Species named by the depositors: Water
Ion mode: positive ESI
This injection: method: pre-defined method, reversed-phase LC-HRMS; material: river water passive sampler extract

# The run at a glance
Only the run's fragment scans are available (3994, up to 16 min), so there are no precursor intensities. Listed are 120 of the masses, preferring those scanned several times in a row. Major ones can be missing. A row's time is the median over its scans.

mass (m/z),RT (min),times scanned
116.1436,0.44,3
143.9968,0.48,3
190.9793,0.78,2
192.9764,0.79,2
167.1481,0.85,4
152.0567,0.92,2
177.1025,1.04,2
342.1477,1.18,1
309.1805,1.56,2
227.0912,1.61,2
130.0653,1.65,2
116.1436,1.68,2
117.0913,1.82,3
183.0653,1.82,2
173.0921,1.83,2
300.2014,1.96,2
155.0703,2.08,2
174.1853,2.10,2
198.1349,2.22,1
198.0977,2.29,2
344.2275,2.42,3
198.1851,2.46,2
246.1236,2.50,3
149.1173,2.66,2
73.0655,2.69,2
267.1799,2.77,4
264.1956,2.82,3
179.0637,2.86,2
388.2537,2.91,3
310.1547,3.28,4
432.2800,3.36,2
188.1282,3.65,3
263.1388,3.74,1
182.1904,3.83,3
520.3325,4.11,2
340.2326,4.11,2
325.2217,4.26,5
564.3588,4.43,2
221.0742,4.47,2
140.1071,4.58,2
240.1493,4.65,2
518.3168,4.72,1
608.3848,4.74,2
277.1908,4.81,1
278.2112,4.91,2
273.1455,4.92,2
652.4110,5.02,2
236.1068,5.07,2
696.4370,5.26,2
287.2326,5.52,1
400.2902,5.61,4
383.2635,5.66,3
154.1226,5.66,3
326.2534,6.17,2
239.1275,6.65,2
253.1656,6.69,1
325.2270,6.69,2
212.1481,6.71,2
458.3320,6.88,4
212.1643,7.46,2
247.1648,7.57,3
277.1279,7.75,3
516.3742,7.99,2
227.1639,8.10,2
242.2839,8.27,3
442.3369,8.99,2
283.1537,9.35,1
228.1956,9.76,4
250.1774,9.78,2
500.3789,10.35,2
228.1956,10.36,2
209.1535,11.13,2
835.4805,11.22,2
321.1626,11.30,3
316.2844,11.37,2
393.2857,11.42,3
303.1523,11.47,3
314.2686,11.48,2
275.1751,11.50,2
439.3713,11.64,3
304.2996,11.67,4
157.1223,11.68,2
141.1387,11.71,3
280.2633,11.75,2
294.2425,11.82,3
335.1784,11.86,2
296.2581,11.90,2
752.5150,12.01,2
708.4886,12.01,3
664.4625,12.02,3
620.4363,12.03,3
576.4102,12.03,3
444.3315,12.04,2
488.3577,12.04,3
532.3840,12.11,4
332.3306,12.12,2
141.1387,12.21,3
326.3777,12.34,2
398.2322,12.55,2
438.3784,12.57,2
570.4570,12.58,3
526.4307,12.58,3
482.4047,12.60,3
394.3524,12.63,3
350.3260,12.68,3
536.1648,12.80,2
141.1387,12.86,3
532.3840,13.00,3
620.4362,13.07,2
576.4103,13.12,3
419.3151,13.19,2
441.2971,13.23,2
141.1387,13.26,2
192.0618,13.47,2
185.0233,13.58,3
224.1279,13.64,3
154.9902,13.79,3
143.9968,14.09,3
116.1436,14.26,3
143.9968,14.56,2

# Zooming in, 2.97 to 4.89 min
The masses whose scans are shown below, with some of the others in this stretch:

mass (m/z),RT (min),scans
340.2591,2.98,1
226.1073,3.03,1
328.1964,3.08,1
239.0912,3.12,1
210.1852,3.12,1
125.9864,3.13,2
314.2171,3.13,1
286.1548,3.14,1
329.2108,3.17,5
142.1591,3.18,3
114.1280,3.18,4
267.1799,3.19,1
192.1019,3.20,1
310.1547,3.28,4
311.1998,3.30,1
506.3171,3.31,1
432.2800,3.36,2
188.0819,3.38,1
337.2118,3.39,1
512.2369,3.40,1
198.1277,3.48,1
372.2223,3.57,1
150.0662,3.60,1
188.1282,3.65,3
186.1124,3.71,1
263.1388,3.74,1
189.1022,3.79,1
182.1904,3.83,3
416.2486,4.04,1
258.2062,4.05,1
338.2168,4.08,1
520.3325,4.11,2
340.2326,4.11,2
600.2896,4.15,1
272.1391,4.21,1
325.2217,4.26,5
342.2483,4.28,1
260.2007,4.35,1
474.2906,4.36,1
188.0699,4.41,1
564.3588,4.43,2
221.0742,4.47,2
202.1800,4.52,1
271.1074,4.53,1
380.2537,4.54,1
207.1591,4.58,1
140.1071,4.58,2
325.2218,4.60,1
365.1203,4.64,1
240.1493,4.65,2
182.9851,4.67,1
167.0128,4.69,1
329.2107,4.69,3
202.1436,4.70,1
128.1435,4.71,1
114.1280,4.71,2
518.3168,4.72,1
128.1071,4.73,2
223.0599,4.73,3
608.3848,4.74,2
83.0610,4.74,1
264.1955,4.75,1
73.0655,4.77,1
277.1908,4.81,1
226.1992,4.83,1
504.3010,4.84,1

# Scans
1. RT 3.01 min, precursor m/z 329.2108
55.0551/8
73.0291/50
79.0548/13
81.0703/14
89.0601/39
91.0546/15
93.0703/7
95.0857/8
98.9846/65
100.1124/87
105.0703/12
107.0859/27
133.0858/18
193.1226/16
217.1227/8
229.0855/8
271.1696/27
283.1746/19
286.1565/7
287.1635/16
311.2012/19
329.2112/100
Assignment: Ion C21H29O3+, likely [M+H]+ of C21H28O3; structure open.
Candidates for C21H28O3 [M+H]+, with the chance of each:
CCCCCc1cc(O)c2c(c1)OC(C)(C)C1=C2CC(C)CC1=O: 0.13
CCCCCc1cc(O)c2c(c1)OC(C)(C)C1=C2C(=O)C(C)CC1: 0.03
none of these: 0.84
Peak formulas, by exact mass:
329.2112 precursor
311.2012 C21H27O2+ (loss of H2O)
271.1696 C18H23O2+ (loss of C3H6O)
229.0855 C14H13O3+
217.1227 C14H17O2+
193.1226 C12H17O2+
107.0859 C8H11+
105.0703 C8H9+
95.0857 C7H11+
93.0703 C7H9+
91.0546 C7H7+
81.0703 C6H9+
79.0548 C6H7+
73.0291 C3H5O2+
55.0551 C4H7+

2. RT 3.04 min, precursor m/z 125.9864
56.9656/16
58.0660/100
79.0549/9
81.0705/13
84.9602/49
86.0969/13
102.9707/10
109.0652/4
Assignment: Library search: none. No confident formula.

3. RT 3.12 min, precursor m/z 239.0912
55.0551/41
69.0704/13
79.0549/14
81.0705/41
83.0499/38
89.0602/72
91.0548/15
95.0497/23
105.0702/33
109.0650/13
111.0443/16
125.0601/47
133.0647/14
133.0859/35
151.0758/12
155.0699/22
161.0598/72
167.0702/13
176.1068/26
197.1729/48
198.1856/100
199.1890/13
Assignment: Ion C12H15O5+, likely [M+H]+ of C12H14O5; structure open.
Peak formulas, by exact mass:
167.0702 C9H11O3+ (loss of C3H4O2)
161.0598 C10H9O2+ (loss of C2H6O3)
155.0699 C8H11O3+ (loss of C4H4O2)
151.0758 C9H11O2+ (loss of C3H4O3)
133.0647 C9H9O+
125.0601 C7H9O2+
111.0443 C6H7O2+
109.0650 C7H9O+
105.0702 C8H9+
95.0497 C6H7O+
91.0548 C7H7+
89.0602 C4H9O2+
83.0499 C5H7O+
81.0705 C6H9+
79.0549 C6H7+
69.0704 C5H9+
55.0551 C4H7+

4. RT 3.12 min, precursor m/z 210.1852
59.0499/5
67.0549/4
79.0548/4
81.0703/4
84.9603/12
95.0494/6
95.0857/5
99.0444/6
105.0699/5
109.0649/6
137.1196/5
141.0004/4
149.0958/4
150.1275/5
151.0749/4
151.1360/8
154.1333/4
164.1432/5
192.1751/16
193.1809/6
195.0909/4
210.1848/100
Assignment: Ion formula probably C13H24NO+.
Peak formulas, by exact mass:
210.1848 precursor
192.1751 C13H22N+ (loss of H2O)
164.1432 C11H18N+ (loss of C2H6O)
150.1275 C10H16N+ (loss of C3H8O)
109.0649 C7H9O+
105.0699 C8H9+
95.0857 C7H11+
95.0494 C6H7O+
81.0703 C6H9+
79.0548 C6H7+
67.0549 C5H7+
59.0499 C3H7O+

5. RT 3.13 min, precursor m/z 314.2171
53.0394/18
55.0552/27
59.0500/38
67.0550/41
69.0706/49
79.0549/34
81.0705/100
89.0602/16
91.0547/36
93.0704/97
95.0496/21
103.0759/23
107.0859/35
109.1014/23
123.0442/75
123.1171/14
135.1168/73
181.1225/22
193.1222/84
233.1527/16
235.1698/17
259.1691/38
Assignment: Likely hexaethylene glycol monomethyl ether, COCCOCCOCCOCCOCCOCCO (C13H28O7, [M+NH4]+).
Candidates for C13H28O7 [M+NH4]+, with the chance of each:
hexaethylene glycol monomethyl ether, COCCOCCOCCOCCOCCOCCO: 0.72
none of these: 0.28
Peak formulas, by exact mass:
181.1225 C11H17O2+
135.1168 C10H15+
123.1171 C9H15+
123.0442 C7H7O2+
109.1014 C8H13+
107.0859 C8H11+
103.0759 C5H11O2+ (*CCOCCOC)
95.0496 C6H7O+
93.0704 C7H9+
91.0547 C7H7+
89.0602 C4H9O2+
81.0705 C6H9+
79.0549 C6H7+
69.0706 C5H9+
67.0550 C5H7+
59.0500 C3H7O+
55.0552 C4H7+
53.0394 C4H5+

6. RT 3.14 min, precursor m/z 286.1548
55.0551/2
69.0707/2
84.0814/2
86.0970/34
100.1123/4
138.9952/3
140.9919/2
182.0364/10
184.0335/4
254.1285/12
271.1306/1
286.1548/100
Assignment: Ion formula probably C16H20N3O2+.
Peak formulas, by exact mass:
286.1548 precursor
254.1285 C15H16N3O+ (loss of CH4O)
100.1123 C6H14N+
86.0970 C5H12N+
84.0814 C5H10N+
69.0707 C5H9+
55.0551 C4H7+

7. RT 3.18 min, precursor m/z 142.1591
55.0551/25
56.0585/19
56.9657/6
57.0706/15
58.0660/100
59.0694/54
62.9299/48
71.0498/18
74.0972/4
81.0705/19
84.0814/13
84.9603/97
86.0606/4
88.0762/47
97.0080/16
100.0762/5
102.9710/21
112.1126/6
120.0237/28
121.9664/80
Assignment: Composition C9H20N+; not identified further. A better scan would help confirm this. Much of the strong signal is not assigned to this ion.

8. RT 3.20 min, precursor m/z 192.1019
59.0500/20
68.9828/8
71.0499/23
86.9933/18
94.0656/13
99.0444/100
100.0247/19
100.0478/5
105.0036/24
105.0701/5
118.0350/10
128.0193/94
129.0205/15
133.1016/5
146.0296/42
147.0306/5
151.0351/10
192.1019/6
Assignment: Composition C11H14NO2+; not identified further.

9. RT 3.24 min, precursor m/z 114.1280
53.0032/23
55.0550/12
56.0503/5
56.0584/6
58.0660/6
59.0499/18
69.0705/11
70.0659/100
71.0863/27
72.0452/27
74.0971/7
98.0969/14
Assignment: Ion C7H16N+, likely [M+H]+ of C7H15N; structure open. A better scan would help confirm this.
Candidates for C7H15N [M+H]+, with the chance of each:
Azocane, C1CCCNCCC1: 0.11
2,6-Dimethylpiperidine, CC1CCCC(C)N1: 0.05
2-ethylpiperidine, CCC1CCCCN1: 0.04
2,4-dimethylpiperidine, CC1CCNC(C)C1: 0.04
none of these: 0.76
Peak formulas, by exact mass:
98.0969 C6H12N+ (loss of CH4)
74.0971 C4H12N+ (loss of C3H4)
71.0863 C5H11+ (loss of C2H5N)
70.0659 C4H8N+ (loss of C3H8)
69.0705 C5H9+ (loss of C2H7N)
58.0660 C3H8N+ (loss of C4H8)
56.0503 C3H6N+ (loss of C4H10)
55.0550 C4H7+ (loss of C3H9N)

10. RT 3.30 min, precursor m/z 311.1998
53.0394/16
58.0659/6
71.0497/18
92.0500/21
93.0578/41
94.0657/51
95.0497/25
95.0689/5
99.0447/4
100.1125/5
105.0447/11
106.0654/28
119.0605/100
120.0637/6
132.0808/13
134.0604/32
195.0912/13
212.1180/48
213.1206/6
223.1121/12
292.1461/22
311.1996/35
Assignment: Composition C21H27O2+; not identified further. A better scan would help confirm this.

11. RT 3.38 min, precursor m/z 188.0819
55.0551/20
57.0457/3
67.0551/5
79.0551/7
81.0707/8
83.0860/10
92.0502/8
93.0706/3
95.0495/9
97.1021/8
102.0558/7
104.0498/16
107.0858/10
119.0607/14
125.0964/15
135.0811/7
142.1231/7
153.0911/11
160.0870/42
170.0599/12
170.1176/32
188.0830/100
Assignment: Ion C10H10N3O+, likely [M+H]+ of C10H9N3O; structure open.

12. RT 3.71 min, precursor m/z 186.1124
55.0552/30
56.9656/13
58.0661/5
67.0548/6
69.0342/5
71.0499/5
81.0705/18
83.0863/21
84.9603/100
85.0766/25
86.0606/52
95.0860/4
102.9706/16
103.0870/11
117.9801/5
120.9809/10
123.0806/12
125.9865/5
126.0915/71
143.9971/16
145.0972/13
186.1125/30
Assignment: Ion C9H16NO3+, likely [M+H]+ of C9H15NO3; structure open.
Peak formulas, by exact mass:
186.1125 precursor
126.0915 C7H12NO+ (loss of C2H4O2)
123.0806 C8H11O+ (loss of CH5NO2)
95.0860 C7H11+ (loss of C2H5NO3)
86.0606 C4H8NO+
83.0863 C6H11+
81.0705 C6H9+
71.0499 C4H7O+
69.0342 C4H5O+
67.0548 C5H7+
58.0661 C3H8N+
55.0552 C4H7+

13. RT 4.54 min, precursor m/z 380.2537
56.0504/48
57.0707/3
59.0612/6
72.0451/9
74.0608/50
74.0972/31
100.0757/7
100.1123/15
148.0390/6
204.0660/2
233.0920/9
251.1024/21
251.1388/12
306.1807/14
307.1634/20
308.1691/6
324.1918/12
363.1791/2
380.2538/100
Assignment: Celiprolol, CCN(CC)C(=O)Nc1ccc(OCC(O)CNC(C)(C)C)c(C(C)=O)c1; C20H33N3O4, [M+H]+. No standard was run.
Candidates for C20H33N3O4 [M+H]+, with the chance of each:
Celiprolol, CCN(CC)C(=O)Nc1ccc(OCC(O)CNC(C)(C)C)c(C(C)=O)c1: 0.92
none of these: 0.08
Peak formulas, by exact mass:
380.2538 precursor
324.1918 C16H26N3O4+ (*NCC(O)COc1ccc(NC(=O)N(CC)CC)cc1C(C)=O)
251.1388 C13H19N2O3+ (*Oc1ccc(NC(=O)N(CC)CC)cc1C(C)=O)
251.1024 C12H15N2O4+
204.0660 C11H10NO3+
148.0390 C8H6NO2+
100.1123 C6H14N+
100.0757 C5H10NO+ (*C(=O)N(CC)CC)
74.0972 C4H12N+
74.0608 C3H8NO+
72.0451 C3H6NO+
59.0612 C2H7N2+
57.0707 C4H9+ (*C(C)(C)C)
56.0504 C3H6N+

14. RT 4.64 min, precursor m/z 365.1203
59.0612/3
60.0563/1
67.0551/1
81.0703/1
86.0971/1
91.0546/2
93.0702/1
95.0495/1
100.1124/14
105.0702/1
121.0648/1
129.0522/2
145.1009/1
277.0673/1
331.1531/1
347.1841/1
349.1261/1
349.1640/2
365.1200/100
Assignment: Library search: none. No confident formula. By mass alone: 121.0648 C8H9O+, 105.0702 C8H9+, 100.1124 C6H14N+, 95.0495 C6H7O+, 93.0702 C7H9+, 91.0546 C7H7+, 81.0703 C6H9+.

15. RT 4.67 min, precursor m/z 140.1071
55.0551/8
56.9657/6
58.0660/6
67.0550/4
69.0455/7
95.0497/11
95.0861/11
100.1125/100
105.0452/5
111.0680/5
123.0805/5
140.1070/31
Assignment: Ion C8H14NO+, likely [M+H]+ of C8H13NO; structure open.
Peak formulas, by exact mass:
140.1070 precursor
123.0805 C8H11O+ (loss of NH3)
95.0861 C7H11+ (loss of CH3NO)
95.0497 C6H7O+ (loss of C2H7N)
67.0550 C5H7+ (loss of C3H7NO)
58.0660 C3H8N+ (loss of C5H6O)
55.0551 C4H7+ (loss of C4H7NO)

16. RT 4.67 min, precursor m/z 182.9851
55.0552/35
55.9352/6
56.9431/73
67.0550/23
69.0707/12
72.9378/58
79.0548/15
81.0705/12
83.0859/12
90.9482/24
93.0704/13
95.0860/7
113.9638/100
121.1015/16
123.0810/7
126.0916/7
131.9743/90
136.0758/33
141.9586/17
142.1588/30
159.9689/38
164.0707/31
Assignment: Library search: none. No confident formula.

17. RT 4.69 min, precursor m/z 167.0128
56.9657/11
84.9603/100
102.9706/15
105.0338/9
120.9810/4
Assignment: Reads as inorganic or metal-containing ion.

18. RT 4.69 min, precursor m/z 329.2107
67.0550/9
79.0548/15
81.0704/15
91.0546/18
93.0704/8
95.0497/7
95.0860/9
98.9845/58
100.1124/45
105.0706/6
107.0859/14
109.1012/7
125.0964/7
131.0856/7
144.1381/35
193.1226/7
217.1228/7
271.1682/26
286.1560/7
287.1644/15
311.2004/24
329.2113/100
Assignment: Ion formula probably C21H29O3+.
Peak formulas, by exact mass:
329.2113 precursor
311.2004 C21H27O2+ (loss of H2O)
287.1644 C18H23O3+ (loss of C3H6)
286.1560 C18H22O3+•
217.1228 C14H17O2+
193.1226 C12H17O2+
131.0856 C10H11+
125.0964 C8H13O+
109.1012 C8H13+
107.0859 C8H11+
105.0706 C8H9+
95.0860 C7H11+
95.0497 C6H7O+
93.0704 C7H9+
91.0546 C7H7+
81.0704 C6H9+
79.0548 C6H7+
67.0550 C5H7+

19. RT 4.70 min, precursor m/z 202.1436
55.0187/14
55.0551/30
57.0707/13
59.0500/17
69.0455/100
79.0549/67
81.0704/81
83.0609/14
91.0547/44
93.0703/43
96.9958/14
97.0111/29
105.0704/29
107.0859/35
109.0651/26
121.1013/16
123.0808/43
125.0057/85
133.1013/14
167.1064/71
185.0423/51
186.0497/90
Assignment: Ion C10H20NO3+, likely [M+NH4]+ of C10H16O3; structure open.
Peak formulas, by exact mass:
167.1064 C10H15O2+ (loss of H2O + NH3)
123.0808 C8H11O+
121.1013 C9H13+
109.0651 C7H9O+
107.0859 C8H11+
105.0704 C8H9+
93.0703 C7H9+
91.0547 C7H7+
81.0704 C6H9+
79.0549 C6H7+
59.0500 C3H7O+
57.0707 C4H9+
55.0551 C4H7+
55.0187 C3H3O+

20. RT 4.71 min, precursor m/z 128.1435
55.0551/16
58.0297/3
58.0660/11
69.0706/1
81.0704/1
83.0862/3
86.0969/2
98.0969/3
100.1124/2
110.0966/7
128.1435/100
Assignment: Ion C8H18N+, likely [M+H]+ of C8H17N; structure open.
Candidates for C8H17N [M+H]+, with the chance of each:
N-ethylhex-2-en-1-amine, CCCC=CCNCC: 0.21
N-Ethyl-hexahydro-1H-azepine, CCN1CCCCCC1: 0.05
N-Ethylcyclohexylamine, CCNC1CCCCC1: 0.03
none of these: 0.71
Peak formulas, by exact mass:
128.1435 precursor
100.1124 C6H14N+ (loss of C2H4)
98.0969 C6H12N+ (loss of C2H6)
86.0969 C5H12N+ (loss of C3H6)
83.0862 C6H11+ (loss of C2H7N)
69.0706 C5H9+ (loss of C3H9N)
58.0660 C3H8N+ (loss of C5H10)
55.0551 C4H7+ (loss of C4H11N)

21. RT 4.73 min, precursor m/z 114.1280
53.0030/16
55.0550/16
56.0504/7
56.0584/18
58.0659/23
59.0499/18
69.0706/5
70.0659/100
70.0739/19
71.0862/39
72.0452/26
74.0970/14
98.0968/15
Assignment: Ion formula probably C7H16N+.
Peak formulas, by exact mass:
98.0968 C6H12N+ (loss of CH4)
74.0970 C4H12N+ (loss of C3H4)
71.0862 C5H11+ (loss of C2H5N)
70.0659 C4H8N+ (loss of C3H8)
69.0706 C5H9+ (loss of C2H7N)
58.0659 C3H8N+ (loss of C4H8)
56.0504 C3H6N+ (loss of C4H10)
55.0550 C4H7+ (loss of C3H9N)

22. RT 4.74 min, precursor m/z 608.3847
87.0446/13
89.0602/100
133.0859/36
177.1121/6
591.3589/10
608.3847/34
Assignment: Tentative: HO-PEG13-OH (C26H54O14, [M+NH4]+), OCCOCCOCCOCCOCCOCCOCCOCCOCCOCCOCCOCCOCCO, or a close isomer.
Peak formulas, by exact mass:
608.3847 precursor
177.1121 C8H17O4+
133.0859 C6H13O3+
89.0602 C4H9O2+
87.0446 C4H7O2+

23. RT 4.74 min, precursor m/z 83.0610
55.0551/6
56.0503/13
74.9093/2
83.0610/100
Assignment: Ion formula probably C4H7N2+.
Candidates for C4H6N2 [M+H]+, with the chance of each:
Fomepizole, Cc1cn[nH]c1: 0.09
4-methylimidazole, Cc1cnc[nH]1: 0.07
1-Methylimidazole, Cn1ccnc1: 0.05
2-Methylimidazole, Cc1ncc[nH]1: 0.04
none of these: 0.75
Peak formulas, by exact mass:
83.0610 precursor
56.0503 C3H6N+ (loss of HCN)

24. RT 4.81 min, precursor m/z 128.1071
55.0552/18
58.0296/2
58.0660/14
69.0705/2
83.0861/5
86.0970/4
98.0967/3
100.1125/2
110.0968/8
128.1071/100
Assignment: Ion C7H14NO+, likely [M+H]+ of C7H13NO; structure open.
Candidates for C7H13NO [M+H]+, with the chance of each:
azepane-1-carbaldehyde, O=CN1CCCCCC1: 0.07
azocan-2-one, O=C1CCCCCCN1: 0.03
none of these: 0.90
Peak formulas, by exact mass:
128.1071 precursor
110.0968 C7H12N+ (loss of H2O)
100.1125 C6H14N+ (loss of CO)
98.0967 C6H12N+ (loss of CH2O)
86.0970 C5H12N+ (loss of C2H2O)
83.0861 C6H11+ (loss of CH3NO)
69.0705 C5H9+ (loss of C2H5NO)
58.0660 C3H8N+ (loss of C4H6O)
58.0296 C2H4NO+ (loss of C5H10)
55.0552 C4H7+ (loss of C3H7NO)

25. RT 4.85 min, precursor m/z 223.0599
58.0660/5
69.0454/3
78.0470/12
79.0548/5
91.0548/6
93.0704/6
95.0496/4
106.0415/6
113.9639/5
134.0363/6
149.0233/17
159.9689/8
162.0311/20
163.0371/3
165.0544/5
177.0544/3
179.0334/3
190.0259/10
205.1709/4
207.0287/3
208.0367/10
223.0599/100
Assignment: Tentatively Isofraxidin, COc1cc2ccc(=O)oc2c(OC)c1O or a related isomer (C11H10O5, [M+H]+).
Peak formulas, by exact mass:
223.0599 precursor
208.0367 C10H8O5+•
207.0287 C10H7O5+ (loss of CH4)
190.0259 C10H6O4+•
179.0334 C9H7O4+ (loss of C2H4O)
177.0544 C10H9O3+ (loss of CH2O2)
165.0544 C9H9O3+ (loss of C2H2O2)
162.0311 C9H6O3+•
149.0233 C8H5O3+ (loss of C3H6O2)
134.0363 C8H6O2+•
106.0415 C7H6O+•
95.0496 C6H7O+
93.0704 C7H9+
91.0548 C7H7+
79.0548 C6H7+
78.0470 C6H6+•

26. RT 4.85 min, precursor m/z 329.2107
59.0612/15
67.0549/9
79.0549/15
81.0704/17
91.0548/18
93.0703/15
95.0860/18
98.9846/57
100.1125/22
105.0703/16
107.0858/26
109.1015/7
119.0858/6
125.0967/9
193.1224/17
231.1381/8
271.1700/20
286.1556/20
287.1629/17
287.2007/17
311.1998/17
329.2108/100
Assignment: Ion C21H29O3+, likely [M+H]+ of C21H28O3; structure open.
Candidates for C21H28O3 [M+H]+, with the chance of each:
CCCCCc1cc(O)c2c(c1)OC(C)(C)C1=C2CC(C)CC1=O: 0.11
CCCCCc1cc(O)c2c(c1)OC(C)(C)C1=C2C(=O)C(C)CC1: 0.05
none of these: 0.84
Peak formulas, by exact mass:
329.2108 precursor
287.2007 C19H27O2+ (loss of C2H2O)
271.1700 C18H23O2+ (loss of C3H6O)
231.1381 C15H19O2+ (loss of C6H10O)
193.1224 C12H17O2+
125.0967 C8H13O+
119.0858 C9H11+
109.1015 C8H13+
107.0858 C8H11+
105.0703 C8H9+
95.0860 C7H11+
93.0703 C7H9+
91.0548 C7H7+
81.0704 C6H9+
79.0549 C6H7+
67.0549 C5H7+

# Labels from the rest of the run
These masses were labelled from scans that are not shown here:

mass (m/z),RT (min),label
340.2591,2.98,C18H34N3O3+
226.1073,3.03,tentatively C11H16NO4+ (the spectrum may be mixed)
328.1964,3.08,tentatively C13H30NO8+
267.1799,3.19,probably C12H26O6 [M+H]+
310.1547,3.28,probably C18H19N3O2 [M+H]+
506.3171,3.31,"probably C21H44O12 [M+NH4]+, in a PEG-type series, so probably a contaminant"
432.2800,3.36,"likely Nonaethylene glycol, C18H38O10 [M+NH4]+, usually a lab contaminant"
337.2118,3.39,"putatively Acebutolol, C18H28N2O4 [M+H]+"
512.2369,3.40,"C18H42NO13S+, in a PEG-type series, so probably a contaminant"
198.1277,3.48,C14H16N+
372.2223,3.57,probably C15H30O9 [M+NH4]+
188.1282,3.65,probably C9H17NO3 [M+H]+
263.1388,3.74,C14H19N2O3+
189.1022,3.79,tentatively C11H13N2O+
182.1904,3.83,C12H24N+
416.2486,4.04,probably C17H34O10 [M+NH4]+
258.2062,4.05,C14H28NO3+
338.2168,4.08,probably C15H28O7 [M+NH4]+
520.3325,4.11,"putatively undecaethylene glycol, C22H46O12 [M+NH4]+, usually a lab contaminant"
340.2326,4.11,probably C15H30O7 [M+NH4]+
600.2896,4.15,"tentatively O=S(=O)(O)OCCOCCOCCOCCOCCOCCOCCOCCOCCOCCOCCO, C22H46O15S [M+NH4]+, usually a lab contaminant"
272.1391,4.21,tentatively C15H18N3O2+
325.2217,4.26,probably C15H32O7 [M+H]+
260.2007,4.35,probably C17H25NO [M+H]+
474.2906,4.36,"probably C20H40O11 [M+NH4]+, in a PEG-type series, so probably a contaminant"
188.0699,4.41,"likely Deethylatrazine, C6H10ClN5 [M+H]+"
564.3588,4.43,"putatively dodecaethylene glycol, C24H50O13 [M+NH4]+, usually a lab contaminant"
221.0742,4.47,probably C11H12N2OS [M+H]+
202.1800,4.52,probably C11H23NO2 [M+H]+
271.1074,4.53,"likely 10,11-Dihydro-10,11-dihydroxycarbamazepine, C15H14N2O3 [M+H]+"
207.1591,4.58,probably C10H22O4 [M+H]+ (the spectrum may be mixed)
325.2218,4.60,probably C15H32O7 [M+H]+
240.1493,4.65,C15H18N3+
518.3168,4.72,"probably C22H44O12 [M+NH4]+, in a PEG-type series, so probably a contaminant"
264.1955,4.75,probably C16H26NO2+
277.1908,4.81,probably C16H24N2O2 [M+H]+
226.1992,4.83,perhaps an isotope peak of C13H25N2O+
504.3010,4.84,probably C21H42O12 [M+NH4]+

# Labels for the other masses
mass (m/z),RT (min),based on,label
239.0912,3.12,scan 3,probably C12H14O5 [M+H]+
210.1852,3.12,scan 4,tentatively C13H24NO+
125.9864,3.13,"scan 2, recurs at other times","unlabelled (perhaps background, or a peak's tail)"
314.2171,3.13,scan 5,"likely hexaethylene glycol monomethyl ether, C13H28O7 [M+NH4]+, usually a lab contaminant"
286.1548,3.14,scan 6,tentatively C16H20N3O2+
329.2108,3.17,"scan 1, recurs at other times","probably C21H28O3 [M+H]+ (perhaps background, or a peak's tail)"
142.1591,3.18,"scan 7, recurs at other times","probably C9H20N+ (the spectrum may be mixed) (perhaps background, or a peak's tail)"
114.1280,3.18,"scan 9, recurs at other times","probably C7H15N [M+H]+ (perhaps background, or a peak's tail)"
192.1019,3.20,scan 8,probably C11H14NO2+
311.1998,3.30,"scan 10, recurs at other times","probably C21H27O2+ (perhaps background, or a peak's tail)"
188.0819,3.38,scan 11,probably C10H9N3O [M+H]+
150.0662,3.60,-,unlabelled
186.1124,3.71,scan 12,probably C9H15NO3 [M+H]+
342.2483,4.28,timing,probably [M+NH4]+ of the molecule that gives 325.2217 (C15H32O7)
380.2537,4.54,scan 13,"Celiprolol, C20H33N3O4 [M+H]+"
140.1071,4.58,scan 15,probably C8H13NO [M+H]+
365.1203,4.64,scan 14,unlabelled
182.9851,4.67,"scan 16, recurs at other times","unlabelled (perhaps background, or a peak's tail)"
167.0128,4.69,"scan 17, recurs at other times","probably an inorganic or metal-containing ion (perhaps background, or a peak's tail)"
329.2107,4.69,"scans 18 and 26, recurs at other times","probably C21H28O3 [M+H]+ (perhaps background, or a peak's tail)"
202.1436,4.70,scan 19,probably C10H16O3 [M+NH4]+
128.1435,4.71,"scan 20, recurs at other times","probably C8H17N [M+H]+ (perhaps background, or a peak's tail)"
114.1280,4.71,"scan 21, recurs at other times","tentatively C7H16N+ (perhaps background, or a peak's tail)"
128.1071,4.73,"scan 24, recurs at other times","probably C7H13NO [M+H]+ (perhaps background, or a peak's tail)"
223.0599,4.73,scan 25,"tentatively Isofraxidin or an isomer, C11H10O5 [M+H]+"
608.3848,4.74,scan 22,"tentatively HO-PEG13-OH or an isomer, C26H54O14 [M+NH4]+, usually a lab contaminant"
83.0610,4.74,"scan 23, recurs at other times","tentatively C4H7N2+ (perhaps background, or a peak's tail)"
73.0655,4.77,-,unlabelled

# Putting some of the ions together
- At 4.26 min, 2 masses probably come from one molecule, C15H32O7: 325.2217 [M+H]+ and 342.2483 [M+NH4]+.